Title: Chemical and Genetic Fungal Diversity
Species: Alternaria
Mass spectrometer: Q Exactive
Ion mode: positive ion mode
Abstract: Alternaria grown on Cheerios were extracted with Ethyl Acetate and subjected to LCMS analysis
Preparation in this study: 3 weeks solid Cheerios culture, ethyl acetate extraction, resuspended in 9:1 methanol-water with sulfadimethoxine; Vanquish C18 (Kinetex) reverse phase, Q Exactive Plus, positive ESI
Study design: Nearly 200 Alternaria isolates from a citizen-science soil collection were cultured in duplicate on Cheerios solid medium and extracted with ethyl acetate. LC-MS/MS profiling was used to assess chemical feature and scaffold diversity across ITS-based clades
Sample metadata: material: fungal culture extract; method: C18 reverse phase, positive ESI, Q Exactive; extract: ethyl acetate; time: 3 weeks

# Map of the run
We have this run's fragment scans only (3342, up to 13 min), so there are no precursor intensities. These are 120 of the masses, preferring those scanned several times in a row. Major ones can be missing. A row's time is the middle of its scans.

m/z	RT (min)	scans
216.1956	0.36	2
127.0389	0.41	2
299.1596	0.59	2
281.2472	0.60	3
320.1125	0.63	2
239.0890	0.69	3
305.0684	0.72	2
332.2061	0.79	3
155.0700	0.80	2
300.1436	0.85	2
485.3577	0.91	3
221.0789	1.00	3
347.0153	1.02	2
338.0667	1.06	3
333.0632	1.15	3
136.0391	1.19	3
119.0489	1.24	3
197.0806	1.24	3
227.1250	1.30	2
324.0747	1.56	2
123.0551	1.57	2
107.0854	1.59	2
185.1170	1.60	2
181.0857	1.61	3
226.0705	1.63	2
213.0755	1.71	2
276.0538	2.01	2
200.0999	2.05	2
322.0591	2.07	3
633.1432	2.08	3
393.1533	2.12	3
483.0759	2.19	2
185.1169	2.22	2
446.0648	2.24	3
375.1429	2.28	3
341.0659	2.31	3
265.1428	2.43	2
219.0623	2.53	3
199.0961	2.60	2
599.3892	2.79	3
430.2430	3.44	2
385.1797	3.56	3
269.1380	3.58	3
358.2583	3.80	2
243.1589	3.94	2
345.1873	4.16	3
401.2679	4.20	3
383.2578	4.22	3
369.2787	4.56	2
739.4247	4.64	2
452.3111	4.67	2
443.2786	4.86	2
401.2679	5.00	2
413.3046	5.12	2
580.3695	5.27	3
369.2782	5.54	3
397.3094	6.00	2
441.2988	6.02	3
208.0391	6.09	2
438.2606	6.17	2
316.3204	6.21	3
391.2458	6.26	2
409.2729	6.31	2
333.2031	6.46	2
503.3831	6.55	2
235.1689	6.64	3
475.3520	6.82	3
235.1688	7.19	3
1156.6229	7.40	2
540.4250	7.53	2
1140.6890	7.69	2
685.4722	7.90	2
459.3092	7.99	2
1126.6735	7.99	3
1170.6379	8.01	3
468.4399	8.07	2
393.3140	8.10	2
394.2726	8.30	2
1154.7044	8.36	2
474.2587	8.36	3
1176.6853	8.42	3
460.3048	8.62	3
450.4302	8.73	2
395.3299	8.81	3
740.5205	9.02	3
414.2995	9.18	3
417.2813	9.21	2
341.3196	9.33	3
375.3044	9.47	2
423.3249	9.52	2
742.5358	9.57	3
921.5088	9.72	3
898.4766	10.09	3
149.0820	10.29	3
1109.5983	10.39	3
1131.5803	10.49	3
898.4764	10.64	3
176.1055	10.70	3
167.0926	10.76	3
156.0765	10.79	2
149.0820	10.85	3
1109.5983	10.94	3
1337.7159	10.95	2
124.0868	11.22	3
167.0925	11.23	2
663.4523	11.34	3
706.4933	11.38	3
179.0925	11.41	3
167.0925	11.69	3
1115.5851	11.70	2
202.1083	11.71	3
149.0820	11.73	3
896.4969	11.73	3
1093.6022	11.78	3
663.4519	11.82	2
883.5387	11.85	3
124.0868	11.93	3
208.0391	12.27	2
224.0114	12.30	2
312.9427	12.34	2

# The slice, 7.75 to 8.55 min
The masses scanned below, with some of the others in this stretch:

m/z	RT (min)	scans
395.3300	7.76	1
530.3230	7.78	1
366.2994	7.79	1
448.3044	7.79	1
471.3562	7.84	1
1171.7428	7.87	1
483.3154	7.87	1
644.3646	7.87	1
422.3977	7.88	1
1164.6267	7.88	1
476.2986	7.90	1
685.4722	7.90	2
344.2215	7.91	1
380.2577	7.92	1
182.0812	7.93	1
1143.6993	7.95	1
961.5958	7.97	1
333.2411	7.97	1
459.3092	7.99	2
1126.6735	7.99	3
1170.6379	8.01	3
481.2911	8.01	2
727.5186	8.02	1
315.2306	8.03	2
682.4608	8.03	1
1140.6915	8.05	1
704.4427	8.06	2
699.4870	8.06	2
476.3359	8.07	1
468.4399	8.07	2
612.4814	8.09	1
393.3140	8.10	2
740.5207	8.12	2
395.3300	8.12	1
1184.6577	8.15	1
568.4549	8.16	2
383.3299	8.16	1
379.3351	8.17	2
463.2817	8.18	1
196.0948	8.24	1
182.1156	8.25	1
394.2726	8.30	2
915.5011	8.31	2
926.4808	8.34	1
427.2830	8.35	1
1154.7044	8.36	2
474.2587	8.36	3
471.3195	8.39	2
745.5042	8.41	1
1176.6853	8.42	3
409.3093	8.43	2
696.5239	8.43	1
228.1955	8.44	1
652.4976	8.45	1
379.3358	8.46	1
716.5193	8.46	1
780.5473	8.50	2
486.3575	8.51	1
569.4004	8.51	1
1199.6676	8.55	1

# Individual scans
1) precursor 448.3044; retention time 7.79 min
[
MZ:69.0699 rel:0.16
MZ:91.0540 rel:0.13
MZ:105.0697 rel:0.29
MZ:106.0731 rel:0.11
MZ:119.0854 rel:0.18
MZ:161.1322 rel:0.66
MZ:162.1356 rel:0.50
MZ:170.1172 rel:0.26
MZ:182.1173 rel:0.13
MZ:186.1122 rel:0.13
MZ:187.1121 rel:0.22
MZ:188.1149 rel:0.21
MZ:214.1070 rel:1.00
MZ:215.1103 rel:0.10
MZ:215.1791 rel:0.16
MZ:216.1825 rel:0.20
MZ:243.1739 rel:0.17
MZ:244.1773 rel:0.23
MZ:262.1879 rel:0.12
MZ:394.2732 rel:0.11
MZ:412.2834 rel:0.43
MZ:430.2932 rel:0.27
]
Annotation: Ion formula probably C26H42NO5+. A better scan would help confirm this.
Fragment ions: m/z 69.0699 C5H9+; m/z 91.0540 C7H7+; m/z 105.0697 C8H9+; m/z 119.0854 C9H11+; m/z 161.1322 C12H17+; m/z 170.1172 C9H16NO2+; m/z 182.1173 C10H16NO2+; m/z 186.1122 C9H16NO3+; m/z 187.1121 C13H15O+; m/z 214.1070 C10H16NO4+; m/z 215.1791 C16H23+; m/z 243.1739 C17H23O+; m/z 394.2732 C26H36NO2+ (3 H2O lost); m/z 412.2834 C26H38NO3+ (2 H2O lost); m/z 430.2932 C26H40NO4+ (H2O lost)

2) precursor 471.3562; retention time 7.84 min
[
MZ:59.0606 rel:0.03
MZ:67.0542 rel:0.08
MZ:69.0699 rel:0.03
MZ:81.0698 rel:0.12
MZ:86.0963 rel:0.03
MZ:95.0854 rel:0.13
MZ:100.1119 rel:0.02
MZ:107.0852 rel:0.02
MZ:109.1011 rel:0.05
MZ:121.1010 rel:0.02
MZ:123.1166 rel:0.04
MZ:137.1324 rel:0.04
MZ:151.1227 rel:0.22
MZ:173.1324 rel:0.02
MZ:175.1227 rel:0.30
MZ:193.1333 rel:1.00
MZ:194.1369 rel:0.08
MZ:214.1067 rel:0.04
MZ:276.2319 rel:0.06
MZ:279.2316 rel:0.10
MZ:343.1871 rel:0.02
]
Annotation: Small ions: 151.1227 C9H15N2+, 95.0854 C7H11+, 81.0698 C6H9+, 67.0542 C5H7+. Candidate ion formulas, none certain: C29H47N2O3+ 0.22.

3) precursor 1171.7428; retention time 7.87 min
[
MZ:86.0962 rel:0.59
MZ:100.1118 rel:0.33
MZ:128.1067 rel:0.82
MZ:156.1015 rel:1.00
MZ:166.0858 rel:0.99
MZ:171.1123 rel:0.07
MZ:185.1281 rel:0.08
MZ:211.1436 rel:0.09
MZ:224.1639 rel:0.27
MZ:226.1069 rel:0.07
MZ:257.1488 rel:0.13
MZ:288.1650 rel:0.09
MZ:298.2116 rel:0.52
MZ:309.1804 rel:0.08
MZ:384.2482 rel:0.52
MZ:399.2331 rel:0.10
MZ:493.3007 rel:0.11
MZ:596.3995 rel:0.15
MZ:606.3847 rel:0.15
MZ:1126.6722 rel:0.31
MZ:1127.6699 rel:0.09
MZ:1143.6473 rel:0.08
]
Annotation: Small ions: 171.1123 C8H15N2O2+, 156.1015 C8H14NO2+, 128.1067 C7H14NO+, 100.1118 C6H14N+, 86.0962 C5H12N+.

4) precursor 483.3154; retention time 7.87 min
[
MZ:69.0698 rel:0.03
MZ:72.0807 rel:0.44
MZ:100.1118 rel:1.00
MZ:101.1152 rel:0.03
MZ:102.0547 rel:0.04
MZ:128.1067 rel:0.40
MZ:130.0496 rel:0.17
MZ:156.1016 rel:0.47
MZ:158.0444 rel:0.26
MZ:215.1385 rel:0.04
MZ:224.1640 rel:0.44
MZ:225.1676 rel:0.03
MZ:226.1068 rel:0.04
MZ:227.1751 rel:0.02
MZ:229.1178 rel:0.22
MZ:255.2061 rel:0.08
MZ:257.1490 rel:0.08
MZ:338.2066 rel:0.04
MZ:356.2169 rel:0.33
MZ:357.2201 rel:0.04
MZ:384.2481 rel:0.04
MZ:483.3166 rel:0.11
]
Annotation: Small ions: 156.1016 C8H14NO2+, 130.0496 C5H8NO3+, 128.1067 C7H14NO+, 100.1118 C6H14N+, 72.0807 C4H10N+.

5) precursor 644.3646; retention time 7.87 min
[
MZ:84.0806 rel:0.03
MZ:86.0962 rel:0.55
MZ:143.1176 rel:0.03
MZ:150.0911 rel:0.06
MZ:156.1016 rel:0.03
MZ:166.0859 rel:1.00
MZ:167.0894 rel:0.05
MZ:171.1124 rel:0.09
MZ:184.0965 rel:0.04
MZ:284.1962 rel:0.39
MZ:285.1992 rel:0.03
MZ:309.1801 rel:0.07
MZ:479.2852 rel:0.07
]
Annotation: Small ions: 171.1124 C8H15N2O2+, 150.0911 C9H12NO+, 86.0962 C5H12N+. Candidate ion formulas, none certain: C33H50N5O8+ 0.26.

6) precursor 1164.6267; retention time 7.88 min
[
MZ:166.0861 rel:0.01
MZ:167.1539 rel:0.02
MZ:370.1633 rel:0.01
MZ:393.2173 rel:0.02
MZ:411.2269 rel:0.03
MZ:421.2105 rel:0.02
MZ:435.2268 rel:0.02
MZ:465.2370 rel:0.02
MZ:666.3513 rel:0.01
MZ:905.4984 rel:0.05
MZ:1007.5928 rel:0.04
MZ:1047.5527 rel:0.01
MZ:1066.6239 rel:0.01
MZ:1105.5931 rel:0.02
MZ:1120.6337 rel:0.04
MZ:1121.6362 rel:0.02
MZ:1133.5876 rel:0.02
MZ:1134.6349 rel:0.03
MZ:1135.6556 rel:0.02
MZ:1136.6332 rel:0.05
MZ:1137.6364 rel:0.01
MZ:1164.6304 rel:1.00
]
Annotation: Ion C57H91KN9O14+, likely [M+K]+ of C57H91N9O14; structure open. Another ion of the same compound would help confirm this.
Fragment ions: m/z 166.0861 C9H12NO2+; m/z 167.1539 C10H19N2+; m/z 1105.5931 C55H86KN8O13+ (C2H5NO lost); m/z 1133.5876 C56H86KN8O14+ (CH5N lost); m/z 1136.6332 C56H91KN9O13+ (CO lost); m/z 1164.6304 C57H91KN9O14+ (precursor)

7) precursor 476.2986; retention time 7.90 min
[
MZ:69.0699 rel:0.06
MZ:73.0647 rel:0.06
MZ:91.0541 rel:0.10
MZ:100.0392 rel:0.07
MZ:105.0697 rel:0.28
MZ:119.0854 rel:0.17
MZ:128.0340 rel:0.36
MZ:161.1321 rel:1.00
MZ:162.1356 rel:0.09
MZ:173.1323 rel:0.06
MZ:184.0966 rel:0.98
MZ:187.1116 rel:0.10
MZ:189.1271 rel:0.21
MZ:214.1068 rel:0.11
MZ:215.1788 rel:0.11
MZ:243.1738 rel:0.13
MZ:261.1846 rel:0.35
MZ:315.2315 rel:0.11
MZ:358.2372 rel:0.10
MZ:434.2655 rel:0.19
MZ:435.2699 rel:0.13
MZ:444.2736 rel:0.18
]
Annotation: Ion C27H42NO6+, likely [M+H]+ of C27H41NO6; structure open.
Fragment ions: m/z 69.0699 C5H9+; m/z 73.0647 C4H9O+; m/z 91.0541 C7H7+; m/z 100.0392 C4H6NO2+; m/z 105.0697 C8H9+; m/z 119.0854 C9H11+; m/z 128.0340 C5H6NO3+; m/z 161.1321 C12H17+; m/z 173.1323 C13H17+; m/z 184.0966 C9H14NO3+; m/z 187.1116 C13H15O+; m/z 189.1271 C13H17O+; m/z 214.1068 C10H16NO4+; m/z 215.1788 C16H23+; m/z 243.1738 C17H23O+; m/z 261.1846 C17H25O2+; m/z 315.2315 C21H31O2+ (C6H11NO4 lost); m/z 358.2372 C22H32NO3+ (C5H10O3 lost); m/z 434.2655 C25H38O6+•; m/z 444.2736 C26H38NO5+ (CH4O lost)

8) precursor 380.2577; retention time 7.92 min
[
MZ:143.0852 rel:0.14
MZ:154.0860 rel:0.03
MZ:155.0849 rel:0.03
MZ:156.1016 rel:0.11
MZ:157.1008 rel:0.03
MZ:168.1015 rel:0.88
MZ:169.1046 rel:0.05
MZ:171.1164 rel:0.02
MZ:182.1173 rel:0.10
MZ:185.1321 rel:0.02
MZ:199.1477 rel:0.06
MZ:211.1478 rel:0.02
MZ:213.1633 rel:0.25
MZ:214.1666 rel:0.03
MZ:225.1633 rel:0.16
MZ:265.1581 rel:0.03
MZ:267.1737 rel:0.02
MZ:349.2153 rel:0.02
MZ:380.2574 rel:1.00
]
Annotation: Candidate ion formulas, none certain: C25H34NO2+ 0.88. Top candidate: [M+H]+ of C25H33NO2. If C25H34NO2+: assigned product ions: 225.1633 C17H21+, 213.1633 C16H21+, 199.1477 C15H19+, 182.1173 C10H16NO2+, 168.1015 C9H14NO2+, 156.1016 C8H14NO2+, 143.0852 C11H11+.

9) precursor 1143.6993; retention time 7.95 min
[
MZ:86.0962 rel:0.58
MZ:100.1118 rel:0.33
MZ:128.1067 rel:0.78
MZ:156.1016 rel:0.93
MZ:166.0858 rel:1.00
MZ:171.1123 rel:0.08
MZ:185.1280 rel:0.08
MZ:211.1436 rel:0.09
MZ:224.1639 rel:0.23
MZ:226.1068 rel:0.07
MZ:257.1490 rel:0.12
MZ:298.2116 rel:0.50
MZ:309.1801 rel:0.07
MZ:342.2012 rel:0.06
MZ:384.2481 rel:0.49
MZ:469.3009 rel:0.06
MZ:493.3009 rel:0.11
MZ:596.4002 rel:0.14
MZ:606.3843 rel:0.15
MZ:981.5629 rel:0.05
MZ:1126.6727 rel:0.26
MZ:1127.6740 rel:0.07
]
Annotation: Comes out with scan 6, and together they fit one molecule, C57H91N9O14, as [M+K]+ there and [M+NH4]+ here. [M+NH4]+ of C57H91N9O14; a weak lead is SDZ 90-215, CCC(C)C1C(=O)N(C)C(C(C)CC)C(=O)NCC(=O)N(C)C(C(C)C)C(=O)NC(Cc2ccc(OC)cc2)C(=O)OC(C)C(=O)N2CCCCC2C(=O)N(C)C(C(C)C)C(=O)NC(C(C)C)C(=O)N(C)C(CC(=O)O)C(=O)N1C or something close to it. Class: Peptidomimetics.
Fragment ions: m/z 86.0962 C5H12N+; m/z 100.1118 C6H14N+; m/z 128.1067 C7H14NO+; m/z 156.1016 C8H14NO2+; m/z 166.0858 C9H12NO2+; m/z 171.1123 C8H15N2O2+; m/z 185.1280 C9H17N2O2+; m/z 211.1436 C11H19N2O2+; m/z 224.1639 C13H22NO2+; m/z 226.1068 C11H16NO4+; m/z 257.1490 C12H21N2O4+; m/z 298.2116 C15H28N3O3+; m/z 309.1801 C16H25N2O4+; m/z 342.2012 C16H28N3O5+; m/z 384.2481 C19H34N3O5+; m/z 1126.6727 C57H92N9O14+ (NH3 lost)
Chance of each structure for C57H91N9O14 [M+NH4]+: 38% SDZ 90-215, CCC(C)C1C(=O)N(C)C(C(C)CC)C(=O)NCC(=O)N(C)C(C(C)C)C(=O)NC(Cc2ccc(OC)cc2)C(=O)OC(C)C(=O)N2CCCCC2C(=O)N(C)C(C(C)C)C(=O)NC(C(C)C)C(=O)N(C)C(CC(=O)O)C(=O)N1C; 62% something else

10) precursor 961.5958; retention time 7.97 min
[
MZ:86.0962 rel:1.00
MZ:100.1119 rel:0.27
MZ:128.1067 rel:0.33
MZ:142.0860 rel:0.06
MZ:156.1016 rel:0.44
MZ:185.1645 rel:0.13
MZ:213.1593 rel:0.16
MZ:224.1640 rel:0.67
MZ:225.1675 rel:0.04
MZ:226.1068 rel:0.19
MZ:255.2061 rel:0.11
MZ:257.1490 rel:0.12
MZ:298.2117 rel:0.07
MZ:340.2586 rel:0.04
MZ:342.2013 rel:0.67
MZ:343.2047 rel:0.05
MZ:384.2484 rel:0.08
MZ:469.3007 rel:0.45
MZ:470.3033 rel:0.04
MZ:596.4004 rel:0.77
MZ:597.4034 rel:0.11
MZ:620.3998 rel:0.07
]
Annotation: Small ions: 156.1016 C8H14NO2+, 142.0860 C7H12NO2+, 128.1067 C7H14NO+, 100.1119 C6H14N+, 86.0962 C5H12N+.

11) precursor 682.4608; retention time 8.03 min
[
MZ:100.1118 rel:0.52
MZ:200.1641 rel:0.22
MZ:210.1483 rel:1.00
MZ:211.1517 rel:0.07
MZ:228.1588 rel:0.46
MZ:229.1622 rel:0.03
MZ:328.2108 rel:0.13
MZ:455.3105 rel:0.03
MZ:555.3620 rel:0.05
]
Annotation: Level 2: Enniatin A | C36H63N3O9 | [M+H]+ | CCC(C)C1C(=O)OC(C(C)C)C(=O)N(C)C(C(C)CC)C(=O)OC(C(C)C)C(=O)N(C)C(C(C)CC)C(=O)OC(C(C)C)C(=O)N1C Isomers are not excluded. Class: Peptidomimetics.
Fragment ions: m/z 100.1118 C6H14N+; m/z 200.1641 C11H22NO2+; m/z 210.1483 C12H20NO2+; m/z 228.1588 C12H22NO3+; m/z 328.2108 C17H30NO5+; m/z 455.3105 C24H43N2O6+; m/z 555.3620 C29H51N2O8+ (C7H13NO lost)

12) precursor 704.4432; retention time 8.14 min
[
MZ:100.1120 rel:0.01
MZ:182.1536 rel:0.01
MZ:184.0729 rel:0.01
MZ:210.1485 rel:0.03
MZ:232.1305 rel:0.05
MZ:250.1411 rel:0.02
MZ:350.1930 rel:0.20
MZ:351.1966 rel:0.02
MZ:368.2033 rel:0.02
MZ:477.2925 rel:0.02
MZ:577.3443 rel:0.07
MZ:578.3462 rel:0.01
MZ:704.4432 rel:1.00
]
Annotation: Appears at about the same time as scan 11, and together they fit one molecule, C36H63N3O9, as [M+H]+ there and [M+Na]+ here. Putatively Enniatin A (C36H63N3O9, [M+Na]+): C1(C(C)CC)C(=O)OC(C(C)C)C(=O)N(C)C(C(C)CC)C(=O)OC(C(C)C)C(=O)N(C)C(C(C)CC)C(=O)OC(C(C)C)C(=O)N1C A positional isomer or stereoisomer could give the same spectrum. Compound class: Peptidomimetics.
Fragment ions: m/z 100.1120 C6H14N+; m/z 182.1536 C11H20NO+; m/z 210.1485 C12H20NO2+; m/z 232.1305 C12H19NNaO2+; m/z 250.1411 C12H21NNaO3+; m/z 477.2925 C24H42N2NaO6+; m/z 577.3443 C29H50N2NaO8+ (C7H13NO lost); m/z 704.4432 C36H63N3NaO9+ (precursor)

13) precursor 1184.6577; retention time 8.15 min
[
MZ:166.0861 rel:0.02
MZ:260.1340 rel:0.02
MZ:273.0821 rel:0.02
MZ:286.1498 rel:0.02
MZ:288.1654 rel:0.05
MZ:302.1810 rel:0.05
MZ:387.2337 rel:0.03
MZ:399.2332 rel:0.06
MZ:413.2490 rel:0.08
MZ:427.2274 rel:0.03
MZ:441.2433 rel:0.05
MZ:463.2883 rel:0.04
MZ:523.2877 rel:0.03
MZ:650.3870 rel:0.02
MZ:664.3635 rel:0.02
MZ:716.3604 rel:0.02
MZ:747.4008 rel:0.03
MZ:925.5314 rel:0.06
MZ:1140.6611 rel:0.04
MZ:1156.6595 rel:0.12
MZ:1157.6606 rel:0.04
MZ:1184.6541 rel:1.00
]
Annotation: Small ions: 166.0861 C9H12NO2+.

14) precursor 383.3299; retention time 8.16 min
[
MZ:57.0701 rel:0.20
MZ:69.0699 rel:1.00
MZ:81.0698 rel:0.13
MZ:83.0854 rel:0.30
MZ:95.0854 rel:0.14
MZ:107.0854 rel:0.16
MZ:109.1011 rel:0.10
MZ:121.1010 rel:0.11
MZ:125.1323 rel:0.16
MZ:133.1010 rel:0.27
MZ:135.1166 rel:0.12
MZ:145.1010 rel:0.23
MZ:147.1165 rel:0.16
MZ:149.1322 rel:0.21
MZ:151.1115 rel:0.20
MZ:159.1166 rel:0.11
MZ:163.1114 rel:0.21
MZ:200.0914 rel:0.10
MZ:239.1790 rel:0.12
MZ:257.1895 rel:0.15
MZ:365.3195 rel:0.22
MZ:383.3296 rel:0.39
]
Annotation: The ion is C27H43O+.
Fragment ions: m/z 57.0701 C4H9+; m/z 69.0699 C5H9+; m/z 81.0698 C6H9+; m/z 83.0854 C6H11+; m/z 95.0854 C7H11+; m/z 107.0854 C8H11+; m/z 109.1011 C8H13+; m/z 121.1010 C9H13+; m/z 125.1323 C9H17+; m/z 133.1010 C10H13+; m/z 135.1166 C10H15+; m/z 145.1010 C11H13+; m/z 147.1165 C11H15+; m/z 149.1322 C11H17+; m/z 151.1115 C10H15O+; m/z 159.1166 C12H15+; m/z 163.1114 C11H15O+; m/z 239.1790 C18H23+ (C9H20O lost); m/z 257.1895 C18H25O+ (C9H18 lost); m/z 365.3195 C27H41+ (H2O lost); m/z 383.3296 C27H43O+ (precursor)

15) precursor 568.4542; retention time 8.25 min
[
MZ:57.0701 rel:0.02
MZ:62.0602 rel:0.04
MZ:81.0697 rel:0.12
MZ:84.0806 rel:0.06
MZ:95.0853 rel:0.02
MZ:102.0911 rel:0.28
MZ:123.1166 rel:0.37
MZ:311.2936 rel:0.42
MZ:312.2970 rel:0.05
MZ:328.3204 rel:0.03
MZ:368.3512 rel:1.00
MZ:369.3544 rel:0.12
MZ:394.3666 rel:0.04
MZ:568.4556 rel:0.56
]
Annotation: Ion C33H62NO6+, likely [M+H]+ of C33H61NO6; structure open. Class: Fatty Acyls.
Fragment ions: m/z 62.0602 C2H8NO+; m/z 81.0697 C6H9+; m/z 84.0806 C5H10N+; m/z 102.0911 C5H12NO+; m/z 123.1166 C9H15+; m/z 311.2936 C20H39O2+; m/z 368.3512 C23H46NO2+; m/z 394.3666 C25H48NO2+ (C8H14O4 lost); m/z 568.4556 C33H62NO6+ (precursor)
Chance of each structure for C33H61NO6 [M+H]+: 22% CCCCCCCCCCCCCCCCCC(=O)OCCN1C(C)(C)CC(OC(=O)CCC(=O)O)CC1(C)C (in silico); 78% something else

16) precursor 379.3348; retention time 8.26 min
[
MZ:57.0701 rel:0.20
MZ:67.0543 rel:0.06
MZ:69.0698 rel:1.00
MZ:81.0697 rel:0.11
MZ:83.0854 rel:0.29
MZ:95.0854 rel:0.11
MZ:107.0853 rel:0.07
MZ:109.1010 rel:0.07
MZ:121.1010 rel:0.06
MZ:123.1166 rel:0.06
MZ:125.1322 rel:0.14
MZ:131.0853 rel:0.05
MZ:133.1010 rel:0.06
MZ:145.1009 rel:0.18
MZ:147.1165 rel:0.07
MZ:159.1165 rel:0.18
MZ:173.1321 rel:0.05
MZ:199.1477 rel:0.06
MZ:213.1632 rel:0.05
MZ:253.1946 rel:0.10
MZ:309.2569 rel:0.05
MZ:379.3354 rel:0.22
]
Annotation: The ion is C28H43+. Class: Steroids and steroid derivatives.
Fragment ions: m/z 57.0701 C4H9+; m/z 67.0543 C5H7+; m/z 69.0698 C5H9+; m/z 81.0697 C6H9+; m/z 83.0854 C6H11+; m/z 95.0854 C7H11+; m/z 107.0853 C8H11+; m/z 109.1010 C8H13+; m/z 121.1010 C9H13+; m/z 123.1166 C9H15+; m/z 125.1322 C9H17+; m/z 131.0853 C10H11+; m/z 133.1010 C10H13+; m/z 145.1009 C11H13+; m/z 147.1165 C11H15+; m/z 159.1165 C12H15+; m/z 173.1321 C13H17+; m/z 199.1477 C15H19+ (C13H24 lost); m/z 213.1632 C16H21+ (C12H22 lost); m/z 253.1946 C19H25+ (C9H18 lost); m/z 309.2569 C23H33+ (C5H10 lost); m/z 379.3354 C28H43+ (precursor)
Chance of each structure: 26% Ergosterol, CC(C)C(C)C=CC(C)C1CCC2C3=CC=C4CC(O)CCC4(C)C3CCC21C as [M+H-H2O]+; 8% CC(C)C(C)C=CC(C)C1CCC2C3C(O)C=C4CC(O)CCC4(C)C3CCC12C as [M+H-2H2O]+; 4% CC1=C(C=CC2=CCCC3(C)C2CCC3C(C)C=CC(C)C(C)C)CC(O)CC1 as [M+H-H2O]+; 3% ergosta-7,22-diene-3beta,6beta-diol, CC(C)C(C)C=CC(C)C1CCC2C3=CC(O)C4CC(O)CCC4(C)C3CCC21C as [M+H-2H2O]+; 59% something else

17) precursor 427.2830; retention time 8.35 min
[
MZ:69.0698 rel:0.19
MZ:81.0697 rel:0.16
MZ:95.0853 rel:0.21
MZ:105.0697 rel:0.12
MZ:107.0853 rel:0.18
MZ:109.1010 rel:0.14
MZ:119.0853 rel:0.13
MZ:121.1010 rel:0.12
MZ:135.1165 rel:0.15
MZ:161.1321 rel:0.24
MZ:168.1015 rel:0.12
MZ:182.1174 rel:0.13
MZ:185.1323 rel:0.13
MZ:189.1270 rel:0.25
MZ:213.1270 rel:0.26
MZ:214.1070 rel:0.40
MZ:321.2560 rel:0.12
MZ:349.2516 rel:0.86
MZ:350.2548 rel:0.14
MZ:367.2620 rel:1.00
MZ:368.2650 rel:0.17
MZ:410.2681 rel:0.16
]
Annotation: The ion is C27H39O4+.
Fragment ions: m/z 69.0698 C5H9+; m/z 81.0697 C6H9+; m/z 95.0853 C7H11+; m/z 105.0697 C8H9+; m/z 107.0853 C8H11+; m/z 109.1010 C8H13+; m/z 119.0853 C9H11+; m/z 121.1010 C9H13+; m/z 135.1165 C10H15+; m/z 161.1321 C12H17+; m/z 185.1323 C14H17+; m/z 189.1270 C13H17O+; m/z 213.1270 C15H17O+; m/z 321.2560 C24H33+ (C3H6O4 lost); m/z 349.2516 C25H33O+ (C2H6O3 lost); m/z 367.2620 C25H35O2+ (C2H4O2 lost)

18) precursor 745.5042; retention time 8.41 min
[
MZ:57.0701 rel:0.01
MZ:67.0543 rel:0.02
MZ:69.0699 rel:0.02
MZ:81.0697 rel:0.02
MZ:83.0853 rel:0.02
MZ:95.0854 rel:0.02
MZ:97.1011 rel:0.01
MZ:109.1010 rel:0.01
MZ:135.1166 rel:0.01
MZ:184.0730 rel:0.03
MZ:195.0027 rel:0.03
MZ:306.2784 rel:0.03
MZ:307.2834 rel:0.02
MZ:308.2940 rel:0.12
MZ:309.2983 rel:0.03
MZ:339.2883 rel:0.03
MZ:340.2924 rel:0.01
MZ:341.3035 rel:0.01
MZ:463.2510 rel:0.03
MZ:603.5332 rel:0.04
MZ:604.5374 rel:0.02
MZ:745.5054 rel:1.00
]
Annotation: Ion C38H74NaO12+, likely [M+Na]+ of C38H74O12; structure open. Another ion of the same compound would help confirm this.
Fragment ions: m/z 57.0701 C4H9+; m/z 67.0543 C5H7+; m/z 69.0699 C5H9+; m/z 81.0697 C6H9+; m/z 83.0853 C6H11+; m/z 95.0854 C7H11+; m/z 97.1011 C7H13+; m/z 109.1010 C8H13+; m/z 135.1166 C10H15+; m/z 339.2883 C21H39O3+; m/z 341.3035 C21H41O3+; m/z 463.2510 C20H40NaO10+; m/z 745.5054 C38H74NaO12+ (precursor)

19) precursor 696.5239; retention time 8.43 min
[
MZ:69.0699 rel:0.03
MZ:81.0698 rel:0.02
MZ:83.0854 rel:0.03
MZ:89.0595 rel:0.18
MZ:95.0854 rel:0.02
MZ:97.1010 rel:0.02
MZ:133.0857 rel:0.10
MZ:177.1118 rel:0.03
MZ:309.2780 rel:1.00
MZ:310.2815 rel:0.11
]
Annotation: [M+NH4]+ of C36H70O11; a weak lead is CCCCCCCCC=CCCCCCCCC(=O)OCCOCCOCCOCCOCCOCCOCCOCCOCCO or something close to it. Class: Fatty Acyls.
Fragment ions: m/z 89.0595 C4H9O2+; m/z 133.0857 C6H13O3+; m/z 309.2780 C20H37O2+

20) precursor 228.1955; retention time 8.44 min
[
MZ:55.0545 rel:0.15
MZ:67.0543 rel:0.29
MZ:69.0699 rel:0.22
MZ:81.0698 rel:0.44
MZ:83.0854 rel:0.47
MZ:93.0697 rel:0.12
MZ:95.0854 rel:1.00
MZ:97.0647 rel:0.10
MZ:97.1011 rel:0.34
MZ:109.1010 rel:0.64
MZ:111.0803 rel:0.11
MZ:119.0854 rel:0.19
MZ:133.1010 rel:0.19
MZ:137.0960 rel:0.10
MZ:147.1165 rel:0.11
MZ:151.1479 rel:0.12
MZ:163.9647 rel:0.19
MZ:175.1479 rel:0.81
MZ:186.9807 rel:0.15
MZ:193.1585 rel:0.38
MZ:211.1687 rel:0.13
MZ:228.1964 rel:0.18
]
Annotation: The ion is C13H26NO2+. Class: Fatty Acyls.
Fragment ions: m/z 55.0545 C4H7+ (C9H19NO2 lost); m/z 67.0543 C5H7+ (C8H19NO2 lost); m/z 69.0699 C5H9+ (C8H17NO2 lost); m/z 81.0698 C6H9+ (C7H17NO2 lost); m/z 83.0854 C6H11+ (C7H15NO2 lost); m/z 93.0697 C7H9+; m/z 95.0854 C7H11+ (C6H15NO2 lost); m/z 97.0647 C6H9O+ (C7H17NO lost); m/z 97.1011 C7H13+ (C6H13NO2 lost); m/z 109.1010 C8H13+ (C5H13NO2 lost); m/z 111.0803 C7H11O+ (C6H15NO lost); m/z 119.0854 C9H11+; m/z 133.1010 C10H13+; m/z 147.1165 C11H15+; m/z 151.1479 C11H19+ (C2H7NO2 lost); m/z 175.1479 C13H19+ (2 H2O + NH3 lost); m/z 193.1585 C13H21O+ (H2O + NH3 lost); m/z 211.1687 C13H23O2+ (NH3 lost); m/z 228.1964 C13H26NO2+ (precursor)

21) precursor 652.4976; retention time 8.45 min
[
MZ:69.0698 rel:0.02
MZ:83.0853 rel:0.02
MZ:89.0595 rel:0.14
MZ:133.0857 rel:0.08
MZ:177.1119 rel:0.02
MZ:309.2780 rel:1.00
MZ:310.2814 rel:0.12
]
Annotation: [M+NH4]+ of C34H66O10; a weak lead is CCCCCCCCC=CCCCCCCCC(=O)OCCOCCOCCOCCOCCOCCOCCOCCO or something close to it. Class: Fatty Acyls.
Fragment ions: m/z 309.2780 C20H37O2+

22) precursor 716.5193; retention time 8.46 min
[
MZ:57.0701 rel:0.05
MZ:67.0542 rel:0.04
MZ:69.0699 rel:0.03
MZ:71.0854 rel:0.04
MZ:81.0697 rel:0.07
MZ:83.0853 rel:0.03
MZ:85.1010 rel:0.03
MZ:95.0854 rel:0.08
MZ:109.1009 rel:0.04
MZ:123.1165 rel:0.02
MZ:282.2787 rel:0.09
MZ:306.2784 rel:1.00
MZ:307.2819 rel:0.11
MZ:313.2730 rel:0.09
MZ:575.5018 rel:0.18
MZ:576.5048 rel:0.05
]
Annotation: Lipid PE 34:2 (C39H74NO8P, [M+H]+); chains and positions are not fixed.
Fragment ions: m/z 57.0701 C4H9+; m/z 67.0542 C5H7+; m/z 81.0697 C6H9+; m/z 95.0854 C7H11+; m/z 282.2787 C18H36NO+; m/z 306.2784 C20H36NO+; m/z 313.2730 C19H37O3+; m/z 575.5018 C37H67O4+ (C2H8NO4P lost)

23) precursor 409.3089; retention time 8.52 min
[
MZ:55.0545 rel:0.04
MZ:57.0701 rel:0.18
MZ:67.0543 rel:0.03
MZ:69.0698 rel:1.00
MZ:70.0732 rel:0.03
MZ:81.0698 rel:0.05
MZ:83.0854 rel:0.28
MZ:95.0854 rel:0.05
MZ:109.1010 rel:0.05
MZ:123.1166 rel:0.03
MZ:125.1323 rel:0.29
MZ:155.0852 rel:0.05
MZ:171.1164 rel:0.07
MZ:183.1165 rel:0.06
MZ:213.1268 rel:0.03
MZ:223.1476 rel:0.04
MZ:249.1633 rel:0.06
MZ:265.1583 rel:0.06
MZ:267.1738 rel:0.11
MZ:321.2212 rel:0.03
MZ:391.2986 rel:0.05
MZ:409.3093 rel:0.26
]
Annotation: The ion is C28H41O2+.
Fragment ions: m/z 57.0701 C4H9+; m/z 69.0698 C5H9+; m/z 81.0698 C6H9+; m/z 83.0854 C6H11+; m/z 95.0854 C7H11+; m/z 109.1010 C8H13+; m/z 125.1323 C9H17+; m/z 155.0852 C12H11+; m/z 171.1164 C13H15+; m/z 183.1165 C14H15+; m/z 249.1633 C19H21+ (C9H20O2 lost); m/z 265.1583 C19H21O+ (C9H20O lost); m/z 267.1738 C19H23O+ (C9H18O lost); m/z 391.2986 C28H39O+ (H2O lost); m/z 409.3093 C28H41O2+ (precursor)
Chance of each structure for C28H40O2 [M+H]+: 8% Tricholimbrin C, Cc1c2c(cc3c1CCC1(C)C3C(=O)CC1C(C)C=CC(C)C(C)C)CCC(O)C2; 3% Citreoanthrasteroide A, Cc1c2c(cc3c1C(=O)CC1(C)C3CCC1C(C)C=CC(C)C(C)C)CCC(O)C2; 89% something else

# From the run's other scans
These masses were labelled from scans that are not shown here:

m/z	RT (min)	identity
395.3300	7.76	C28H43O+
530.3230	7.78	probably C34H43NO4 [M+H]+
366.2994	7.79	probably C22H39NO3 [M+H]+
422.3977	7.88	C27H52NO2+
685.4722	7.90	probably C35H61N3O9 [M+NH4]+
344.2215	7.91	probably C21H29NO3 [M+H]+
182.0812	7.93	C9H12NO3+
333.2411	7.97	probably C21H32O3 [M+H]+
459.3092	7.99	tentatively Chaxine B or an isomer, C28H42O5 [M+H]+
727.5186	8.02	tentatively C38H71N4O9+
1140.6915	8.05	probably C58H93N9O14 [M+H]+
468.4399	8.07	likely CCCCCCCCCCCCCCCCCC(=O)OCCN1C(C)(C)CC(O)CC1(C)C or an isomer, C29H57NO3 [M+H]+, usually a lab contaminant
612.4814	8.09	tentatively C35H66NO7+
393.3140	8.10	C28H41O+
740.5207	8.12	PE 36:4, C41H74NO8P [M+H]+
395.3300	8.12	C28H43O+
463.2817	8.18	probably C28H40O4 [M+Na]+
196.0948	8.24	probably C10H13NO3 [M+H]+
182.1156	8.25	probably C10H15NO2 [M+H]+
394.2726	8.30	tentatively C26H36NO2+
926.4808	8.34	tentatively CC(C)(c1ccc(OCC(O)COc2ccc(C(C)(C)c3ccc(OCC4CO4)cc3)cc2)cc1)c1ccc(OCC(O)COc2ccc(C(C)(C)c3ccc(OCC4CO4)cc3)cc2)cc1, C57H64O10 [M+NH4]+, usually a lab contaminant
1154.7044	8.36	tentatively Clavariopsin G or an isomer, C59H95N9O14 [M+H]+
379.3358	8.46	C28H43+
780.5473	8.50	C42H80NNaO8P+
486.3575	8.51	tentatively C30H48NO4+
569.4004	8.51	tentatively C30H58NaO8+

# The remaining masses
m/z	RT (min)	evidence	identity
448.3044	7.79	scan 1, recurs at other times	tentatively C26H42NO5+ (perhaps background, or a peak's tail)
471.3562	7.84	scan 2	unknown
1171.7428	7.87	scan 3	unknown
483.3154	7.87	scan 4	unknown
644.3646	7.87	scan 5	unknown
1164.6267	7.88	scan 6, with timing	probably [M+K]+ of the molecule that gives 1143.6993 (tentatively SDZ 90-215 or an isomer)
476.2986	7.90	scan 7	probably C27H41NO6 [M+H]+
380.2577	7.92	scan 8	unknown
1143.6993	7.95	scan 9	tentatively SDZ 90-215 or an isomer, C57H91N9O14 [M+NH4]+
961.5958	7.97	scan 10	unknown
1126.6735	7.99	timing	probably [M+H]+ of the molecule that gives 1143.6993 (tentatively SDZ 90-215 or an isomer)
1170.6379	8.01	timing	probably [M+2Na-H]+ of the molecule that gives 1143.6993 (tentatively SDZ 90-215 or an isomer)
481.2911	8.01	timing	probably [M+Na]+ of the molecule that gives 459.3092 (tentatively Chaxine B or an isomer)
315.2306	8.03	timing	probably [M+H-H2O]+ of the molecule that gives 333.2411 (C21H32O3)
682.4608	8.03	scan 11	putatively Enniatin A or an isomer, C36H63N3O9 [M+H]+
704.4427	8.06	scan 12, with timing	probably [M+Na]+ of the molecule that gives 682.4608 (putatively Enniatin A or an isomer)
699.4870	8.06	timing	probably [M+NH4]+ of the molecule that gives 682.4608 (putatively Enniatin A or an isomer)
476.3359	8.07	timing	probably [M+NH4]+ of the molecule that gives 459.3092 (tentatively Chaxine B or an isomer)
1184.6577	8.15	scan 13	unknown
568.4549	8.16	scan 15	probably C33H61NO6 [M+H]+
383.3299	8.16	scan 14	C27H43O+
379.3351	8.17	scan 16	C28H43+
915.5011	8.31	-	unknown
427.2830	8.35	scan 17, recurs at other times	C27H39O4+ (perhaps background, or a peak's tail)
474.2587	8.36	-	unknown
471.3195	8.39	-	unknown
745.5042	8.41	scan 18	probably C38H74O12 [M+Na]+
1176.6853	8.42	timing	probably [M+Na]+ of the molecule that gives 1154.7044 (tentatively Clavariopsin G or an isomer)
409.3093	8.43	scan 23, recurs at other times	C28H41O2+ (perhaps background, or a peak's tail)
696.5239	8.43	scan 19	tentatively CCCCCCCCC=CCCCCCCCC(=O)OCCOCCOCCOCCOCCOCCOCCOCCOCCO or an isomer, C36H70O11 [M+NH4]+, usually a lab contaminant
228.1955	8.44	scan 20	C13H26NO2+
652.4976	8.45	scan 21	tentatively CCCCCCCCC=CCCCCCCCC(=O)OCCOCCOCCOCCOCCOCCOCCOCCO or an isomer, C34H66O10 [M+NH4]+, usually a lab contaminant
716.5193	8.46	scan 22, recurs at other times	PE 34:2, C39H74NO8P [M+H]+ (perhaps background, or a peak's tail)
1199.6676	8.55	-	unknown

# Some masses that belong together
- At 7.95 min, 4 masses probably come from one molecule, tentatively SDZ 90-215 or an isomer (C57H91N9O14): 1143.6993 [M+NH4]+, 1126.6735 [M+H]+, 1164.6267 [M+K]+ and 1170.6379 [M+2Na-H]+.
- At 7.97 min, 2 masses probably come from one molecule, C21H32O3: 333.2411 [M+H]+ and 315.2306 [M+H-H2O]+.
- At 7.99 min, 3 masses probably come from one molecule, tentatively Chaxine B or an isomer (C28H42O5): 459.3092 [M+H]+, 481.2911 [M+Na]+ and 476.3359 [M+NH4]+.
- At 8.03 min, 3 masses probably come from one molecule, putatively Enniatin A or an isomer (C36H63N3O9): 682.4608 [M+H]+, 704.4427 [M+Na]+ and 699.4870 [M+NH4]+.
- At 8.36 min, 2 masses probably come from one molecule, tentatively Clavariopsin G or an isomer (C59H95N9O14): 1154.7044 [M+H]+ and 1176.6853 [M+Na]+.